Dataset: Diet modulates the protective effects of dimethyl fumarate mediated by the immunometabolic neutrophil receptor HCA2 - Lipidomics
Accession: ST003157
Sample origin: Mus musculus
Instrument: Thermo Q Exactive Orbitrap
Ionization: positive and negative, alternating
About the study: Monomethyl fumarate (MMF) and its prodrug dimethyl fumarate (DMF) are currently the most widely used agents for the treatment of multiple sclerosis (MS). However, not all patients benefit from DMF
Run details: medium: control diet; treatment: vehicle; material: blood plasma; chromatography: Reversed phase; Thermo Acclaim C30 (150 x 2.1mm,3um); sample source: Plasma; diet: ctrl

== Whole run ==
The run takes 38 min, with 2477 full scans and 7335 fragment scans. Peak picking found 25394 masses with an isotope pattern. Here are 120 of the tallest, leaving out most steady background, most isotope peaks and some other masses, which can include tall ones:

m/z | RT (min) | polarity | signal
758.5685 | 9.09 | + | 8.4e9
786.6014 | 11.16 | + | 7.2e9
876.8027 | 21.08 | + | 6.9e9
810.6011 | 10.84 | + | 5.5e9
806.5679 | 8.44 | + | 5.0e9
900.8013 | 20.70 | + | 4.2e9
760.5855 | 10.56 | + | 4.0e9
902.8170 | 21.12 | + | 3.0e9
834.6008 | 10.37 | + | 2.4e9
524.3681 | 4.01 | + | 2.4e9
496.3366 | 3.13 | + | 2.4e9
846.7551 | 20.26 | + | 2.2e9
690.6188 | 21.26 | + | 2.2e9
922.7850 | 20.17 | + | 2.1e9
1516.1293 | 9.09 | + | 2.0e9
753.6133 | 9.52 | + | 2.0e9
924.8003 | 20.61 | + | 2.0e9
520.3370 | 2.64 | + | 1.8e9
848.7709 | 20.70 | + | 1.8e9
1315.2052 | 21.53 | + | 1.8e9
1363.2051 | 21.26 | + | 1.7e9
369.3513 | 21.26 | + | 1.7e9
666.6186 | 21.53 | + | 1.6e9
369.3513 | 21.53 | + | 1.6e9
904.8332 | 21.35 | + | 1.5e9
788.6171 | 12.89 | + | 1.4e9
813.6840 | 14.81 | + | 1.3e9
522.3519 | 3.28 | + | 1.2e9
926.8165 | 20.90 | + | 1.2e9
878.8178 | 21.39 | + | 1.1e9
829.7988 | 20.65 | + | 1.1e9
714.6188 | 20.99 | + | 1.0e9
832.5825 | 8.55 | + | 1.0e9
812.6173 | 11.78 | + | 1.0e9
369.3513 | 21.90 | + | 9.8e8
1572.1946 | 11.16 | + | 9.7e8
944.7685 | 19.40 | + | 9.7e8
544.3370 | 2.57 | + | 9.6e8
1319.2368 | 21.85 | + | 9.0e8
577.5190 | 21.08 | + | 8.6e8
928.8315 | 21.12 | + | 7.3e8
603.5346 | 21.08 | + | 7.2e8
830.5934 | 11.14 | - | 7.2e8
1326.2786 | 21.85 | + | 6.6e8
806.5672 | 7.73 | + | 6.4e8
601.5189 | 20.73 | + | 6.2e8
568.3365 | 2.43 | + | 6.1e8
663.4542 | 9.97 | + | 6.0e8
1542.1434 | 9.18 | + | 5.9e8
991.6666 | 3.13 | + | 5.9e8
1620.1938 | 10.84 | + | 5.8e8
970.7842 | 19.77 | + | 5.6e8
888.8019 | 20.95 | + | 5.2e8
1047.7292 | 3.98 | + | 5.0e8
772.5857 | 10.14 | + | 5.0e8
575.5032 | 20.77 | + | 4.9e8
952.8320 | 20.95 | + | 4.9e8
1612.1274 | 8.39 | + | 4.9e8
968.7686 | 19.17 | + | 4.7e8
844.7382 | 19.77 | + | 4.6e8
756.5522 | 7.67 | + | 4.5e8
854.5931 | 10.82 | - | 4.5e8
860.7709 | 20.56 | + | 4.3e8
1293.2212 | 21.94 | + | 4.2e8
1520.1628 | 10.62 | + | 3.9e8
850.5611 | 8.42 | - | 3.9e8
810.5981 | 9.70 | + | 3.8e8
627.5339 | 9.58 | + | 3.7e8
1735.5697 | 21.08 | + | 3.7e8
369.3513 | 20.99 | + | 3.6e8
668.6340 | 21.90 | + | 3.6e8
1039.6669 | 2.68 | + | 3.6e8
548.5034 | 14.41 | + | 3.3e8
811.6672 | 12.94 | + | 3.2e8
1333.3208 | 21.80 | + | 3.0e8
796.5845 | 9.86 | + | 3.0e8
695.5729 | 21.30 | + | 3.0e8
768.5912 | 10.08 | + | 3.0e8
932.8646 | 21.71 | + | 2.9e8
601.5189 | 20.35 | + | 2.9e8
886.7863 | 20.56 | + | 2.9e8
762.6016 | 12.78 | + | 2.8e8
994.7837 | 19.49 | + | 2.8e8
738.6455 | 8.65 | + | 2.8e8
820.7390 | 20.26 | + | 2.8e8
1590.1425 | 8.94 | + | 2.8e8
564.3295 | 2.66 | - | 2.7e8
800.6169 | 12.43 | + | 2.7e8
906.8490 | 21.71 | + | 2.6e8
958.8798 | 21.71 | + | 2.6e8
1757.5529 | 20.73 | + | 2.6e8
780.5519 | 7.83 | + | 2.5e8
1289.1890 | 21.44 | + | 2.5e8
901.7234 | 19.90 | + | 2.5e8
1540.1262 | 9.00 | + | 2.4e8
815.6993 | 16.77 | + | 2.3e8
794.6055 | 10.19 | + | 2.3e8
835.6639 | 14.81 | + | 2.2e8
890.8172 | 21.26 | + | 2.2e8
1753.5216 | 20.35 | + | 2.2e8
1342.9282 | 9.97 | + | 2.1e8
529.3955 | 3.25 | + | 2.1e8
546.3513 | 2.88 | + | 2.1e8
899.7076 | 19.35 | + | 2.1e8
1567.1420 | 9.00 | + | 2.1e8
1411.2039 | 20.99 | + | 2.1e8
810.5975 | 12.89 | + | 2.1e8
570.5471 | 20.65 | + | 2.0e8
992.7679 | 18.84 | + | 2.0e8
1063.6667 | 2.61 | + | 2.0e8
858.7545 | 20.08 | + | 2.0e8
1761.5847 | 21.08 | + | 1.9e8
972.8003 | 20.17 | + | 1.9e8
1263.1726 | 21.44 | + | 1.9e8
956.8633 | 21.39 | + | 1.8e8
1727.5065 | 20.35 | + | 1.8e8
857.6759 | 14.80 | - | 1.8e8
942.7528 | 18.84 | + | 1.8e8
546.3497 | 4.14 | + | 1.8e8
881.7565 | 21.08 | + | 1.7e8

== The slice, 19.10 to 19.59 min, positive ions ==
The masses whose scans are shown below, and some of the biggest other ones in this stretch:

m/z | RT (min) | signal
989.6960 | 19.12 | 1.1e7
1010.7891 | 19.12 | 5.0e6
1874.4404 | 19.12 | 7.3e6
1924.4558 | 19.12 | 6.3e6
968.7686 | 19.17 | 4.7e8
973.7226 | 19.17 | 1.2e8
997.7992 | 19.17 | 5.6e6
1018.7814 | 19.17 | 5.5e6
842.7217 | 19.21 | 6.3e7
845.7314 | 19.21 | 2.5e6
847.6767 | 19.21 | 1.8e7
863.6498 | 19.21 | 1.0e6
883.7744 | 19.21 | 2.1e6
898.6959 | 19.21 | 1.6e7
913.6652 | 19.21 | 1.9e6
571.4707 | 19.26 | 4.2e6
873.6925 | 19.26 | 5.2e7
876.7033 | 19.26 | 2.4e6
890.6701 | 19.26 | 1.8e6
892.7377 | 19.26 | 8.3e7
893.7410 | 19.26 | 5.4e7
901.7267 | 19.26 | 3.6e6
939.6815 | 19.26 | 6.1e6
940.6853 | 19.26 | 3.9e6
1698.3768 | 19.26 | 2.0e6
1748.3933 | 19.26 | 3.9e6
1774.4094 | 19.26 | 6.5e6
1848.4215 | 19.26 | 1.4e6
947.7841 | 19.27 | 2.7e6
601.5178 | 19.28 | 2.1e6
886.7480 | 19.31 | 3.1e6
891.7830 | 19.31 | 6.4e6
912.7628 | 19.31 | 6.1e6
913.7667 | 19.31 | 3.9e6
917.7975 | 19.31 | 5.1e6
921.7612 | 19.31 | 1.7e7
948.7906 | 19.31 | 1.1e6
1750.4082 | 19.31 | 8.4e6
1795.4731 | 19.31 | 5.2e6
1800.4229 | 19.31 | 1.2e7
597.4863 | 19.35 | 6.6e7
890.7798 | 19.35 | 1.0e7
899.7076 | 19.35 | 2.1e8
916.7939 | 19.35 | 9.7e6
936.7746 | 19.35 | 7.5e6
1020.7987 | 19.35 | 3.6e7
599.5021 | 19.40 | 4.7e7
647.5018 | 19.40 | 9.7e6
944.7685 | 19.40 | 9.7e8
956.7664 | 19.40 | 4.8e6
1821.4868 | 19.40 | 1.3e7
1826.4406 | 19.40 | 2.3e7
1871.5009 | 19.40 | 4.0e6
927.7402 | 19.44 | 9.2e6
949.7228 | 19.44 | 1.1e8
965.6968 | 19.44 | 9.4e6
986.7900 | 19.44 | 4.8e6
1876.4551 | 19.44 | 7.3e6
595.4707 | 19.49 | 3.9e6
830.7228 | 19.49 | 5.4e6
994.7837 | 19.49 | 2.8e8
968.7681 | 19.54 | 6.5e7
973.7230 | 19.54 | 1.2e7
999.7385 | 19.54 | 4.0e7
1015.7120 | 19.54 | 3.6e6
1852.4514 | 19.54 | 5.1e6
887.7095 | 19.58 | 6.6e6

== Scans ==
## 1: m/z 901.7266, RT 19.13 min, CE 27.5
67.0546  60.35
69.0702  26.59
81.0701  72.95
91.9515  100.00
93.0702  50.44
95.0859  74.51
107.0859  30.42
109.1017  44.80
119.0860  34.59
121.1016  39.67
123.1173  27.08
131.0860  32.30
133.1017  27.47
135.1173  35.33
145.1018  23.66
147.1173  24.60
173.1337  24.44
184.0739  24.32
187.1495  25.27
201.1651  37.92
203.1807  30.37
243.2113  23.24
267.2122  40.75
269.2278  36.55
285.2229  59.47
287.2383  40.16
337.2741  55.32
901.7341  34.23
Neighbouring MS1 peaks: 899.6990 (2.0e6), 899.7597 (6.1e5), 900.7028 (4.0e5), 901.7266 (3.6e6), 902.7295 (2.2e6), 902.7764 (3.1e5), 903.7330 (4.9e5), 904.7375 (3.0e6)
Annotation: Tentative composition C59H97O6+. (p = 0.77).
Annotated peaks: 901.7341 = C59H97O6+ precursor; 337.2741 = C21H37O3+; 287.2383 = C20H31O+; 285.2229 = C20H29O+; 269.2278 = C20H29+; 267.2122 = C20H27+; 243.2113 = C18H27+; 203.1807 = C15H23+; 201.1651 = C15H21+; 187.1495 = C14H19+; 173.1337 = C13H17+; 147.1173 = C11H15+; 145.1018 = C11H13+; 135.1173 = C10H15+; 133.1017 = C10H13+; 131.0860 = C10H11+; 123.1173 = C9H15+; 121.1016 = C9H13+; 119.0860 = C9H11+; 109.1017 = C8H13+; 107.0859 = C8H11+; 95.0859 = C7H11+; 93.0702 = C7H9+; 81.0701 = C6H9+; 69.0702 = C5H9+; 67.0546 = C5H7+

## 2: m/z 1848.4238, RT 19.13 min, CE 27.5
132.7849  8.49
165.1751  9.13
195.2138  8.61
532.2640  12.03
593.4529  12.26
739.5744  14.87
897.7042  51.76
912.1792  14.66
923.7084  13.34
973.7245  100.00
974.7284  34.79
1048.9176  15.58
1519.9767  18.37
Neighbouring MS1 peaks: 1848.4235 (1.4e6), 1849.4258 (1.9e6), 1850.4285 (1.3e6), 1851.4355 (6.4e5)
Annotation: Tentative composition C120H192NaO12+. Another ion of the same compound would help confirm this. Much of the strong signal is not assigned to this ion.

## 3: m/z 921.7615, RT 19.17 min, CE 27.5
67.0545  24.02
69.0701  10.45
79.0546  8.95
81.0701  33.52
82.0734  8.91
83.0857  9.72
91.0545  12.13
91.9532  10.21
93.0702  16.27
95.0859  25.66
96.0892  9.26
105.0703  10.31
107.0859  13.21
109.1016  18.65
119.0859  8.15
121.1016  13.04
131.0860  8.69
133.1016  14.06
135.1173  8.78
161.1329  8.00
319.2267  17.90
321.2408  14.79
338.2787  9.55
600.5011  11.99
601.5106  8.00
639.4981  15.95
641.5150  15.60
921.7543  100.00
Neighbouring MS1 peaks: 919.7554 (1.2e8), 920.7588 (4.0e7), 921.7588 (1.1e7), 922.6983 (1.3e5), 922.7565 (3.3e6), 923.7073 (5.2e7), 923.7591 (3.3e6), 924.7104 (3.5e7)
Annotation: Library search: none. Formula: undetermined. Small ions: 161.1329 C12H17+, 135.1173 C10H15+, 133.1016 C10H13+, 131.0860 C10H11+, 121.1016 C9H13+, 119.0859 C9H11+, 109.1016 C8H13+, 107.0859 C8H11+, 105.0703 C8H9+, 95.0859 C7H11+, 93.0702 C7H9+, 91.0545 C7H7+, 83.0857 C6H11+, 81.0701 C6H9+, 79.0546 C6H7+, 69.0701 C5H9+, 67.0545 C5H7+. Possible markers: 91.0545 (benzyl or tropylium).

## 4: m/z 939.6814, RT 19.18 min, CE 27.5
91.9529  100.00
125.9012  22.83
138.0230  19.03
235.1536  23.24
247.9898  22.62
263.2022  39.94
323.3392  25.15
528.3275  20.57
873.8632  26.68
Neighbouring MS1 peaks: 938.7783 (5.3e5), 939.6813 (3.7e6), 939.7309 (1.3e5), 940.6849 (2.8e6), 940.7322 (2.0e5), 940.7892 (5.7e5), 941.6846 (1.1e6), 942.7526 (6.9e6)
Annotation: Tentative composition C59H96KO6+. Another ion of the same compound would help confirm this. Much of the strong signal is not assigned to this ion.

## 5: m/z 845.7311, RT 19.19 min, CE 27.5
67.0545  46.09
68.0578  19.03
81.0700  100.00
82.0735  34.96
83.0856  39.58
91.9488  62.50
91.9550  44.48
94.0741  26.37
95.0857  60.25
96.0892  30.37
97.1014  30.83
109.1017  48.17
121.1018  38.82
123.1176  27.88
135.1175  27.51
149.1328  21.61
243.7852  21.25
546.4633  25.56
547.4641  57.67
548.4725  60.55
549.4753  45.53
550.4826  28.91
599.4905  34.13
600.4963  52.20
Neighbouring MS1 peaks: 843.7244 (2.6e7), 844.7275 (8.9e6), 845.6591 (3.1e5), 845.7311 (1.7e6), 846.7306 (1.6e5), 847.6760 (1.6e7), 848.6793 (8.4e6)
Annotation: Tentative composition C52H97N2O6+. Another ion of the same compound would help confirm this. (p = 0.75).
Annotated peaks: 600.4963 = C38H66NO4+; 599.4905 = C38H65NO4+•; 550.4826 = C34H64NO4+; 549.4753 = C34H63NO4+•; 548.4725 = C34H62NO4+; 547.4641 = C34H61NO4+•; 149.1328 = C11H17+; 135.1175 = C10H15+; 123.1176 = C9H15+; 121.1018 = C9H13+; 109.1017 = C8H13+; 97.1014 = C7H13+; 95.0857 = C7H11+; 83.0856 = C6H11+; 81.0700 = C6H9+; 67.0545 = C5H7+

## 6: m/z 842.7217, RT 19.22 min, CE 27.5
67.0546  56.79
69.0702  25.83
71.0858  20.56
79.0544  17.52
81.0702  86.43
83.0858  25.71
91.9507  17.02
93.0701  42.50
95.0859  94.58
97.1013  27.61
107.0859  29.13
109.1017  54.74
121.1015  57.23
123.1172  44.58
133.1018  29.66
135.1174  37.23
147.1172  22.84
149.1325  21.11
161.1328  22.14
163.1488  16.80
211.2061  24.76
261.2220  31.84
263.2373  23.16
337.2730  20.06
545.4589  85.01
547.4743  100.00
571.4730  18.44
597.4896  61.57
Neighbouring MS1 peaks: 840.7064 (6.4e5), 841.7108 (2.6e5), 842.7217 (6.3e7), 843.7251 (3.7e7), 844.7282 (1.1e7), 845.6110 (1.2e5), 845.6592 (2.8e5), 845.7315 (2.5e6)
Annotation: [M+NH4]+ of TG 50:5, C53H92O6 (rule-based lipid annotation).
Annotated peaks: 597.4896 = C39H65O4+; 571.4730 = C37H63O4+; 547.4743 = C35H63O4+; 545.4589 = C35H61O4+; 337.2730 = C21H37O3+; 263.2373 = C18H31O+; 261.2220 = C18H29O+; 211.2061 = C14H27O+; 163.1488 = C12H19+; 161.1328 = C12H17+; 149.1325 = C11H17+; 147.1172 = C11H15+; 135.1174 = C10H15+; 133.1018 = C10H13+; 123.1172 = C9H15+; 121.1015 = C9H13+; 109.1017 = C8H13+; 107.0859 = C8H11+; 97.1013 = C7H13+; 95.0859 = C7H11+; 93.0701 = C7H9+; 83.0858 = C6H11+; 81.0702 = C6H9+; 79.0544 = C6H7+; 71.0858 = C5H11+; 69.0702 = C5H9+; 67.0546 = C5H7+

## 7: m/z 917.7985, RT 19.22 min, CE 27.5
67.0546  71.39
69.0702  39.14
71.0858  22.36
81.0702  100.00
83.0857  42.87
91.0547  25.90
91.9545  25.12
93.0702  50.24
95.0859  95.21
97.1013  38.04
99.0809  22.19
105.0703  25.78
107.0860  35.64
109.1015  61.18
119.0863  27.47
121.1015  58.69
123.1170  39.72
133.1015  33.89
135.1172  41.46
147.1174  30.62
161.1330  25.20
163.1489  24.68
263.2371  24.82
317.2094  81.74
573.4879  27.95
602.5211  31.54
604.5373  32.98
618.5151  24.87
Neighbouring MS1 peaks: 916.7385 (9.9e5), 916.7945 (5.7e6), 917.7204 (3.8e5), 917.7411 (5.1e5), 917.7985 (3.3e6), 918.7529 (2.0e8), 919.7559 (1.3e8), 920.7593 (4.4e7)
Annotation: Tentative composition C57H106NO7+. What was isolated is the M+1 isotope of that ion. (p = 0.74)

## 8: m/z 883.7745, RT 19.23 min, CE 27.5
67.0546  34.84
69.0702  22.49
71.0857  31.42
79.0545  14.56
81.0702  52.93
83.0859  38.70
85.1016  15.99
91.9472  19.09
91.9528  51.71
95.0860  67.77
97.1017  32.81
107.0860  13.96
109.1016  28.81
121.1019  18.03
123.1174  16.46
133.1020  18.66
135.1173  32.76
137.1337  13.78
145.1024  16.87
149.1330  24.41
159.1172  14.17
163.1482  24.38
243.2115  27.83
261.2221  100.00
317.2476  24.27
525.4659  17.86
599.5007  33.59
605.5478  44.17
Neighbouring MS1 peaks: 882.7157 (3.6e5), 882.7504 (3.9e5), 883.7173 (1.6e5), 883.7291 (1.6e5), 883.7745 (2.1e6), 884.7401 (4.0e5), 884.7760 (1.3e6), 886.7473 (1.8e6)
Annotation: C57H103O6+; most likely C57H102O6 as [M+H]+. No structure assigned. (p = 0.95).
Annotated peaks: 605.5478 = C39H73O4+; 599.5007 = C39H67O4+; 525.4659 = C36H61O2+; 317.2476 = C21H33O2+; 261.2221 = C18H29O+; 243.2115 = C18H27+; 163.1482 = C12H19+; 159.1172 = C12H15+; 149.1330 = C11H17+; 145.1024 = C11H13+; 137.1337 = C10H17+; 135.1173 = C10H15+; 133.1020 = C10H13+; 123.1174 = C9H15+; 121.1019 = C9H13+; 109.1016 = C8H13+; 107.0860 = C8H11+; 97.1017 = C7H13+; 95.0860 = C7H11+; 85.1016 = C6H13+; 83.0859 = C6H11+; 81.0702 = C6H9+; 79.0545 = C6H7+; 71.0857 = C5H11+; 69.0702 = C5H9+; 67.0546 = C5H7+

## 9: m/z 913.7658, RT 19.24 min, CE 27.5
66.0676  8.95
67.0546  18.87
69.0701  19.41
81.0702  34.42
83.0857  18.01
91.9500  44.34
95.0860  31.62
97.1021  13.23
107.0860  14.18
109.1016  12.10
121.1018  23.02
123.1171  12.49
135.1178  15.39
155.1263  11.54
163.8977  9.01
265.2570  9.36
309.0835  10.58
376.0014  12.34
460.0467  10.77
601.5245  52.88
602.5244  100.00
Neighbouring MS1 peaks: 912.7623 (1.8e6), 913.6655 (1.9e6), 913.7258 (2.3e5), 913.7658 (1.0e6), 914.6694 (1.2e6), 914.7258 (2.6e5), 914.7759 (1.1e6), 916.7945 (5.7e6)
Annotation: Tentative composition C57H102NO7+. The spectrum may be mixed.

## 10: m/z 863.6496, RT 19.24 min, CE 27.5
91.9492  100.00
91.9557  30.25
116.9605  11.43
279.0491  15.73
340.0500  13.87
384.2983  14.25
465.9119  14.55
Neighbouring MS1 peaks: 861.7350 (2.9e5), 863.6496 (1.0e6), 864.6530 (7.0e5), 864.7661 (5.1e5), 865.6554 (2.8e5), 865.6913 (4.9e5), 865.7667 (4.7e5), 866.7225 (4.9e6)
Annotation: Elutes with scan 6, and together they fit one molecule, C53H92O6, as [M+NH4]+ there and [M+K]+ here. That would make the ion C53H92KO6+.

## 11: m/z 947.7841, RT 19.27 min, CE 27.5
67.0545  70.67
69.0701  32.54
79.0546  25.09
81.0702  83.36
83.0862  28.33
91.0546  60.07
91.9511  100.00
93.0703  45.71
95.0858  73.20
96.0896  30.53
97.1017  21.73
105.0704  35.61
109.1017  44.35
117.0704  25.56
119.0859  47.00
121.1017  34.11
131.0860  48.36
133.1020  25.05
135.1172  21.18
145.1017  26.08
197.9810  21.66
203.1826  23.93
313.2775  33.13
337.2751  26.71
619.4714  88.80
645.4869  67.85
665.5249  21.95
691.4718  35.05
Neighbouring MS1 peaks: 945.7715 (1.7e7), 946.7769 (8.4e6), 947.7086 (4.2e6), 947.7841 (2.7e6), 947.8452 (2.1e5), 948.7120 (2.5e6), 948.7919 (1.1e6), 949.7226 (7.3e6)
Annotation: Tentative composition C60H103N2O6+. Another ion of the same compound would help confirm this. (p = 0.77) The spectrum may be mixed.
Annotated peaks: 665.5249 = C42H69N2O4+; 337.2751 = C21H37O3+; 313.2775 = C22H35N+•; 145.1017 = C11H13+; 135.1172 = C10H15+; 133.1020 = C10H13+; 131.0860 = C10H11+; 121.1017 = C9H13+; 119.0859 = C9H11+; 117.0704 = C9H9+; 109.1017 = C8H13+; 105.0704 = C8H9+; 97.1017 = C7H13+; 95.0858 = C7H11+; 93.0703 = C7H9+; 91.0546 = C7H7+; 83.0862 = C6H11+; 81.0702 = C6H9+; 79.0546 = C6H7+; 69.0701 = C5H9+; 67.0545 = C5H7+

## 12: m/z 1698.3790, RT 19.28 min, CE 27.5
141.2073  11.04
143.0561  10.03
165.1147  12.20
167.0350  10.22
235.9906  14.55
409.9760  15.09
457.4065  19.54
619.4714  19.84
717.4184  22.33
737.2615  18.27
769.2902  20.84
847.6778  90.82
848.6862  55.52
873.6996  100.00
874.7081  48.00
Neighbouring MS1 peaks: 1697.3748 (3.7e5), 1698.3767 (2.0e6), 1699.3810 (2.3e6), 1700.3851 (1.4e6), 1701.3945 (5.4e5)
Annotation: Tentative composition C110H185O12+. Another ion of the same compound would help confirm this. Much of the strong signal is not assigned to this ion.

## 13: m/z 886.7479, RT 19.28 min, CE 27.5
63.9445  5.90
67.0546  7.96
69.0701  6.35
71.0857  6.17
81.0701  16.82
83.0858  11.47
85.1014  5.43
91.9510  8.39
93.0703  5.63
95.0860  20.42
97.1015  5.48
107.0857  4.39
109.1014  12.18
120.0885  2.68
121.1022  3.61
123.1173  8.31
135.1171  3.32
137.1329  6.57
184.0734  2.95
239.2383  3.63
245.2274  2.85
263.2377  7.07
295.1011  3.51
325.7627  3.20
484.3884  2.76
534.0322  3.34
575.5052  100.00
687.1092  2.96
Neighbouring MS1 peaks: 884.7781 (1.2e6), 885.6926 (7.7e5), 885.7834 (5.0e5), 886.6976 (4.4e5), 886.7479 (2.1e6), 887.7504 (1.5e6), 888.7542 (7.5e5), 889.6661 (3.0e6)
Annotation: C55H100NO7+; most likely C55H96O7 as [M+NH4]+. No structure assigned. (p = 0.95).
Annotated peaks: 575.5052 = C37H67O4+; 263.2377 = C18H31O+; 137.1329 = C10H17+; 123.1173 = C9H15+; 109.1014 = C8H13+; 107.0857 = C8H11+; 97.1015 = C7H13+; 95.0860 = C7H11+; 93.0703 = C7H9+; 85.1014 = C6H13+; 83.0858 = C6H11+; 81.0701 = C6H9+; 71.0857 = C5H11+; 69.0701 = C5H9+; 67.0546 = C5H7+

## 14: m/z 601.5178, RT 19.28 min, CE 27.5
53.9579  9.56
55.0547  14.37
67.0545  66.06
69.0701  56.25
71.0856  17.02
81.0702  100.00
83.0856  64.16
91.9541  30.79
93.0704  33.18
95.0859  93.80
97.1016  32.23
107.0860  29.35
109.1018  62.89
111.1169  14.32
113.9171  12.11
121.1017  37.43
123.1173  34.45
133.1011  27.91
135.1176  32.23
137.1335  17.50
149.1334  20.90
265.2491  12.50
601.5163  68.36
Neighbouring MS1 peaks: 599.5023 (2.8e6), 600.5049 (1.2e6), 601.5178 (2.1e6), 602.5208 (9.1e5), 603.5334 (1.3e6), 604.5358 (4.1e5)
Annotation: C39H69O4+; most likely C39H70O5 as [M+H-H2O]+. No structure assigned. (p = 0.89).
Annotated peaks: 601.5163 = C39H69O4+ precursor; 149.1334 = C11H17+; 137.1335 = C10H17+; 135.1176 = C10H15+; 133.1011 = C10H13+; 123.1173 = C9H15+; 121.1017 = C9H13+; 111.1169 = C8H15+; 109.1018 = C8H13+; 107.0860 = C8H11+; 97.1016 = C7H13+; 95.0859 = C7H11+; 93.0704 = C7H9+; 83.0856 = C6H11+; 81.0702 = C6H9+; 71.0856 = C5H11+; 69.0701 = C5H9+; 67.0545 = C5H7+; 55.0547 = C4H7+

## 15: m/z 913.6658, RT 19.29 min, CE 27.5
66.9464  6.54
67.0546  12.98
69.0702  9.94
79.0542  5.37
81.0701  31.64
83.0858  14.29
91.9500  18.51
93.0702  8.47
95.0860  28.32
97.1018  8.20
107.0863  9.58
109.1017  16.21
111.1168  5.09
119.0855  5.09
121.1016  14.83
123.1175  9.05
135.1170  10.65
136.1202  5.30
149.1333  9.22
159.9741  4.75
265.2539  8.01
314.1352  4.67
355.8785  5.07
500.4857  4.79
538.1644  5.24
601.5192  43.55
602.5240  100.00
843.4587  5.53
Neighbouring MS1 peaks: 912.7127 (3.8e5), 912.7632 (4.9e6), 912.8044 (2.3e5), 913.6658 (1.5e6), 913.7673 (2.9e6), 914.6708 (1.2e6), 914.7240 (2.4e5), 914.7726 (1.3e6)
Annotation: Tentative composition C57H94KO6+. The spectrum may be mixed.
Annotated peaks: 602.5240 = C41H71K+•; 601.5192 = C39H69O4+; 265.2539 = C18H33O+; 149.1333 = C11H17+; 135.1170 = C10H15+; 123.1175 = C9H15+; 121.1016 = C9H13+; 119.0855 = C9H11+; 111.1168 = C8H15+; 109.1017 = C8H13+; 107.0863 = C8H11+; 97.1018 = C7H13+; 95.0860 = C7H11+; 93.0702 = C7H9+; 83.0858 = C6H11+; 81.0701 = C6H9+; 79.0542 = C6H7+; 69.0702 = C5H9+; 67.0546 = C5H7+

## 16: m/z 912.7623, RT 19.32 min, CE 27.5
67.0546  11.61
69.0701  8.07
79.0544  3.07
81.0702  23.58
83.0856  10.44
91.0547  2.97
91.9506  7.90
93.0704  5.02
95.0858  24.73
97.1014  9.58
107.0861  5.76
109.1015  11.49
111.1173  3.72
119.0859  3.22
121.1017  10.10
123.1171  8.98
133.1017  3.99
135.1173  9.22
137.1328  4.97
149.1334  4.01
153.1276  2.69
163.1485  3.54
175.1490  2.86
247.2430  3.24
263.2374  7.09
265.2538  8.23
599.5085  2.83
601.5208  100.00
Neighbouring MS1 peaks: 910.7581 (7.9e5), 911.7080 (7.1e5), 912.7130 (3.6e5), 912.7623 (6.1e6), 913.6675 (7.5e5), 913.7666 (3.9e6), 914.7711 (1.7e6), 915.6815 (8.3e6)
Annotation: The ion is C55H103NNaO7+. Another ion of the same compound would help confirm this. (p = 0.96).
Annotated peaks: 265.2538 = C18H33O+; 149.1334 = C11H17+; 137.1328 = C10H17+; 135.1173 = C10H15+; 123.1171 = C9H15+; 121.1017 = C9H13+; 109.1015 = C8H13+; 107.0861 = C8H11+; 97.1014 = C7H13+; 95.0858 = C7H11+; 93.0704 = C7H9+; 83.0856 = C6H11+; 81.0702 = C6H9+; 69.0701 = C5H9+; 67.0546 = C5H7+

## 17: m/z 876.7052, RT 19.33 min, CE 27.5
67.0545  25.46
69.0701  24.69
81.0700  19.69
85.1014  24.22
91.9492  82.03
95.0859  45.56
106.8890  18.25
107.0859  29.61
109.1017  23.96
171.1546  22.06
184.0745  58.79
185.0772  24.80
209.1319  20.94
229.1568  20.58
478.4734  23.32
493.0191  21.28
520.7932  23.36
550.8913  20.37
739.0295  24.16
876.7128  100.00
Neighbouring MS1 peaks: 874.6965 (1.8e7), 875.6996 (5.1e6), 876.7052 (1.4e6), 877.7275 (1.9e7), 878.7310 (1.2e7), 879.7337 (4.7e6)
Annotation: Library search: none. Formula: undetermined. Small ions: 109.1017 C8H13+, 107.0859 C8H11+, 95.0859 C7H11+, 85.1014 C6H13+, 81.0700 C6H9+, 69.0701 C5H9+, 67.0545 C5H7+.

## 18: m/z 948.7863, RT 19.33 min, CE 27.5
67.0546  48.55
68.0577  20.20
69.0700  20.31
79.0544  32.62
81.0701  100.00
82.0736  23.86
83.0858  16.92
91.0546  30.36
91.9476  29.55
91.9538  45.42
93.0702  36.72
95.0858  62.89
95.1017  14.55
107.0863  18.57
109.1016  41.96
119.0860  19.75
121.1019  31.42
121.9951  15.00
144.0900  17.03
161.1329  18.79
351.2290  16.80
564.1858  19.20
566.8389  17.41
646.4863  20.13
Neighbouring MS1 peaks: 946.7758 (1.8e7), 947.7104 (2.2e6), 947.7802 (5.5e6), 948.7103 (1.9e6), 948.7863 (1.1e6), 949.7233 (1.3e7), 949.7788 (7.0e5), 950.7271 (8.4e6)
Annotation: Tentative composition C61H104NO6+. What was isolated is the M+2 isotope of that ion. (p = 0.65) The spectrum may be mixed.

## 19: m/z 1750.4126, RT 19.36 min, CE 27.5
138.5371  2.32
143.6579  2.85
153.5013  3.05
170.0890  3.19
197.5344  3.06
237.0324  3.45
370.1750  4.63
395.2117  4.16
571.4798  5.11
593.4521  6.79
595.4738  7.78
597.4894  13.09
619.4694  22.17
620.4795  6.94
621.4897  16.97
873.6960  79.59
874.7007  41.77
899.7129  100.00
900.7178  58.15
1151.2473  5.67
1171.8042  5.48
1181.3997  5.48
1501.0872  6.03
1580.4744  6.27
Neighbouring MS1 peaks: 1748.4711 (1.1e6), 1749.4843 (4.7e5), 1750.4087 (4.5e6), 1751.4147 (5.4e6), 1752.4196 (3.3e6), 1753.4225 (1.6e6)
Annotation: Tentative composition C114H189O12+. Another ion of the same compound would help confirm this. Much of the strong signal is not assigned to this ion.

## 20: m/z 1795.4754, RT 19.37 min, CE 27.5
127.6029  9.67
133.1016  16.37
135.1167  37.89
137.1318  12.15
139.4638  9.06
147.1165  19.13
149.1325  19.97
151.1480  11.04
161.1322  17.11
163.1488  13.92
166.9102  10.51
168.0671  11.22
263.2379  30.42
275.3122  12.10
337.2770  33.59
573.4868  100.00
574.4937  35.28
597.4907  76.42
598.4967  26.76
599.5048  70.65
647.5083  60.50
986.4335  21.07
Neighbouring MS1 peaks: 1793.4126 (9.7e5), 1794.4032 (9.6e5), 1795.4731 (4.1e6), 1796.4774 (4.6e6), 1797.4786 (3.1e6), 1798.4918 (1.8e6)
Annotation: Tentative composition C116H196NO12+. Another ion of the same compound would help confirm this. Much of the strong signal is not assigned to this ion.

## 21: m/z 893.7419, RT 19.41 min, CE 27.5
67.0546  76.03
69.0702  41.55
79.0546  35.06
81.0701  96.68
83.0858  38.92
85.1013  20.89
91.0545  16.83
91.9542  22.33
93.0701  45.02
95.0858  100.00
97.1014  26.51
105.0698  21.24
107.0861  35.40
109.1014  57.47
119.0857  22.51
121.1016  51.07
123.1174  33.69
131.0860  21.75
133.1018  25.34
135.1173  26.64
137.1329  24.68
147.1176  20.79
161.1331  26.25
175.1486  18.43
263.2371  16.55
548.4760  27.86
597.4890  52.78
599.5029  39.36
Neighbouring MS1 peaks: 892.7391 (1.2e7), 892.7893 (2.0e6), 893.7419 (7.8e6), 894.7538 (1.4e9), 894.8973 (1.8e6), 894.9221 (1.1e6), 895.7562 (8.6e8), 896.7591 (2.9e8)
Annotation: Tentative composition C57H98NO6+.

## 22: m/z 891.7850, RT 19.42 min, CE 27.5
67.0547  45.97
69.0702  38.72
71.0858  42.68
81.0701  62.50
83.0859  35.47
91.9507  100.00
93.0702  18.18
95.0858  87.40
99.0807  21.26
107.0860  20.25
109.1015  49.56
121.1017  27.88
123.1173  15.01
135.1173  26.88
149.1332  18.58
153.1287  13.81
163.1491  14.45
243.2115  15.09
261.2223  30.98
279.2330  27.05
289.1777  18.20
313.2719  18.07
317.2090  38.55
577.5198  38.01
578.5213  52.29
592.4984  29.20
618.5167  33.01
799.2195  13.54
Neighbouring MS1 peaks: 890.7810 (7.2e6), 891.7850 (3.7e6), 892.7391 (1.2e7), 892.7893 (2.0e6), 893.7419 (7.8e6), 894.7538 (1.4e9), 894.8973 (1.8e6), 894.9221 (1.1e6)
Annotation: The ion is C55H104NO7+. What was isolated is the M+1 isotope of that ion. (p = 0.96)

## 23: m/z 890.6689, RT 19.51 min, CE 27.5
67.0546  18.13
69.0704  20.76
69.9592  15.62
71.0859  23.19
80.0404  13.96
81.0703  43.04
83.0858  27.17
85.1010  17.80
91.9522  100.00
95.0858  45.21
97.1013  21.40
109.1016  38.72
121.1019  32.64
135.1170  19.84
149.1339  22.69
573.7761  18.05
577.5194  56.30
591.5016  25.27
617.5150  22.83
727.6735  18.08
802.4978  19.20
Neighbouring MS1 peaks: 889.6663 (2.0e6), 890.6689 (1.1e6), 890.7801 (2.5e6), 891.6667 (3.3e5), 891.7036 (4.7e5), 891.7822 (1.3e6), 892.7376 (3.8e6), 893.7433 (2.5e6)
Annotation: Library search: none. Formula: undetermined. Small ions: 149.1339 C11H17+, 135.1170 C10H15+, 121.1019 C9H13+, 109.1016 C8H13+, 97.1013 C7H13+, 95.0858 C7H11+, 85.1010 C6H13+, 83.0858 C6H11+, 81.0703 C6H9+, 71.0859 C5H11+, 69.0704 C5H9+, 67.0546 C5H7+. The spectrum may be mixed.

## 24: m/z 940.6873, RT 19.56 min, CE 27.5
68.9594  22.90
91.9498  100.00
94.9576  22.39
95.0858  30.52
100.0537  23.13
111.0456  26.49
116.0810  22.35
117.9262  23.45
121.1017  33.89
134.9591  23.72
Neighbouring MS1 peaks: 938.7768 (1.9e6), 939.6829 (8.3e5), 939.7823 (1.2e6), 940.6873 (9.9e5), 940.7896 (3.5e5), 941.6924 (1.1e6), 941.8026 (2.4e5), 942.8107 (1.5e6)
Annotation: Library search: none. Formula: undetermined. Small ions: 121.1017 C9H13+, 116.0810 C4H10N3O+, 111.0456 C6H7O2+, 95.0858 C7H11+.

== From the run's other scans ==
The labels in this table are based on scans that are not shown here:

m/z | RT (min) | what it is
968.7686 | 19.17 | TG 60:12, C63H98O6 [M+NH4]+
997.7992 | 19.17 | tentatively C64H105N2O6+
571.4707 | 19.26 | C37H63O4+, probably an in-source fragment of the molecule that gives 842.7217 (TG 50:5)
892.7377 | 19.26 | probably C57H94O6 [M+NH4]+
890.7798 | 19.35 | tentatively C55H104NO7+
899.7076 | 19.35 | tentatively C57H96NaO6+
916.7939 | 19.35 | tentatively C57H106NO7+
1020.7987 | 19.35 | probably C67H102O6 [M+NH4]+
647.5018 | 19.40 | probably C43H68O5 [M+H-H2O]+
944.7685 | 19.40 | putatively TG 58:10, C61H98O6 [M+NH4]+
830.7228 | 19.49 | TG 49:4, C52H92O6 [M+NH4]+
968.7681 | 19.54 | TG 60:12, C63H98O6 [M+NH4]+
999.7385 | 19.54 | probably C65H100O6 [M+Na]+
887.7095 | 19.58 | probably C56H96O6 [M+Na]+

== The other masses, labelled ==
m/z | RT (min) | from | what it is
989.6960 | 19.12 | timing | probably [M+K]+ of the molecule that gives 968.7686 (TG 60:12)
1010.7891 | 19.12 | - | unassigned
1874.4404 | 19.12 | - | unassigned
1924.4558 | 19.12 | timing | probably [2M+Na]+ of the molecule that gives 968.7686 (TG 60:12)
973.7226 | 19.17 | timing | probably [M+Na]+ of the molecule that gives 968.7686 (TG 60:12)
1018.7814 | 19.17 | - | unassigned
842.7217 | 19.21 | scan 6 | TG 50:5, C53H92O6 [M+NH4]+
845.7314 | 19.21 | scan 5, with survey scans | probably an isotope peak of 842.7217, and not the ion that its scan alone suggests
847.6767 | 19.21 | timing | probably [M+Na]+ of the molecule that gives 842.7217 (TG 50:5)
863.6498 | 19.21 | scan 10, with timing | probably [M+K]+ of the molecule that gives 842.7217 (TG 50:5)
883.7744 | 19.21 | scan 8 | probably C57H102O6 [M+H]+
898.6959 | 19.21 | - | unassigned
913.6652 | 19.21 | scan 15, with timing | probably [M+K]+ of the molecule that gives 892.7377 (C57H94O6)
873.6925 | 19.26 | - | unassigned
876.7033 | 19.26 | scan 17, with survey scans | probably an isotope peak of 873.6925
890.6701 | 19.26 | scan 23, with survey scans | probably an isotope peak of 889.6664
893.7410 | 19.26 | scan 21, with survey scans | probably an isotope peak of 892.7377
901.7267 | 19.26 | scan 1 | tentatively C59H97O6+
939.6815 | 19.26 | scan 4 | tentatively C59H96KO6+ (the spectrum may be mixed)
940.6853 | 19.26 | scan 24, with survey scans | probably an isotope peak of 939.6815
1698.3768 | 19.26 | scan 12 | tentatively C110H185O12+ (the spectrum may be mixed)
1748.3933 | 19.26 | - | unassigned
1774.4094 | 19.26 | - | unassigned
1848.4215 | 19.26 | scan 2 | tentatively C120H192NaO12+ (the spectrum may be mixed)
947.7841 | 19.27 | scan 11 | tentatively C60H103N2O6+ (the spectrum may be mixed)
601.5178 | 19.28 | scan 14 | probably C39H70O5 [M+H-H2O]+
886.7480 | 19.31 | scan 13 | probably C55H96O7 [M+NH4]+
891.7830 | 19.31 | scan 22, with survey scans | probably an isotope peak of 890.7798
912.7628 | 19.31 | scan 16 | probably C55H103NNaO7+
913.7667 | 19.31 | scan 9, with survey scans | probably an isotope peak of 912.7628
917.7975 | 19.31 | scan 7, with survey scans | probably an isotope peak of 916.7939
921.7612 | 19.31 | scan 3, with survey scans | probably an isotope peak of 918.7528
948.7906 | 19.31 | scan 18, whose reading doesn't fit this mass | unassigned
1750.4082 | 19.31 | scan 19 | tentatively C114H189O12+ (the spectrum may be mixed)
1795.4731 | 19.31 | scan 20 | tentatively C116H196NO12+ (the spectrum may be mixed)
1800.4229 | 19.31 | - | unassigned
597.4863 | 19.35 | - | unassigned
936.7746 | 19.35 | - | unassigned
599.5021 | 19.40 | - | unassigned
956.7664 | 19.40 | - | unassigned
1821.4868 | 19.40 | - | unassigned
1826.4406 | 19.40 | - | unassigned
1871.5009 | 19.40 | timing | probably [2M+NH4]+ of the molecule that gives 944.7685 (putatively TG 58:10)
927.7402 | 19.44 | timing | probably [M+H]+ of the molecule that gives 944.7685 (putatively TG 58:10)
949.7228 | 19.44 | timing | probably [M+Na]+ of the molecule that gives 944.7685 (putatively TG 58:10)
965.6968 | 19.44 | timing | probably [M+K]+ of the molecule that gives 944.7685 (putatively TG 58:10)
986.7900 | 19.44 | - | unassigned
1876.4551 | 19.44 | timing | probably [2M+Na]+ of the molecule that gives 944.7685 (putatively TG 58:10)
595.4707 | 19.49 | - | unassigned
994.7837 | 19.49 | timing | probably [M+NH4]+ of the molecule that gives 999.7385 (C65H100O6)
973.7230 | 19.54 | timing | probably [M+Na]+ of the molecule that gives 968.7681 (TG 60:12)
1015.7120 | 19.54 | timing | probably [M+K]+ of the molecule that gives 999.7385 (C65H100O6)
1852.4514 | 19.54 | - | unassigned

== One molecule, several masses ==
- At 19.17 min, 4 masses probably come from one molecule, TG 60:12 (C63H98O6): 968.7686 [M+NH4]+, 973.7226 [M+Na]+, 989.6960 [M+K]+ and 1924.4558 [2M+Na]+.
- At 19.21 min, 4 masses probably come from one molecule, TG 50:5 (C53H92O6): 842.7217 [M+NH4]+, 847.6767 [M+Na]+, 863.6498 [M+K]+ and 571.4707 fragment.
- At 19.26 min, 2 masses probably come from one molecule, C57H94O6: 892.7377 [M+NH4]+ and 913.6652 [M+K]+.
- At 19.40 min, 6 masses probably come from one molecule, putatively TG 58:10 (C61H98O6): 944.7685 [M+NH4]+, 927.7402 [M+H]+, 949.7228 [M+Na]+, 965.6968 [M+K]+, 1876.4551 [2M+Na]+ and 1871.5009 [2M+NH4]+.
- At 19.54 min, 2 masses probably come from one molecule, TG 60:12 (C63H98O6): 968.7681 [M+NH4]+ and 973.7230 [M+Na]+.
- At 19.54 min, 3 masses probably come from one molecule, C65H100O6: 999.7385 [M+Na]+, 994.7837 [M+NH4]+ and 1015.7120 [M+K]+.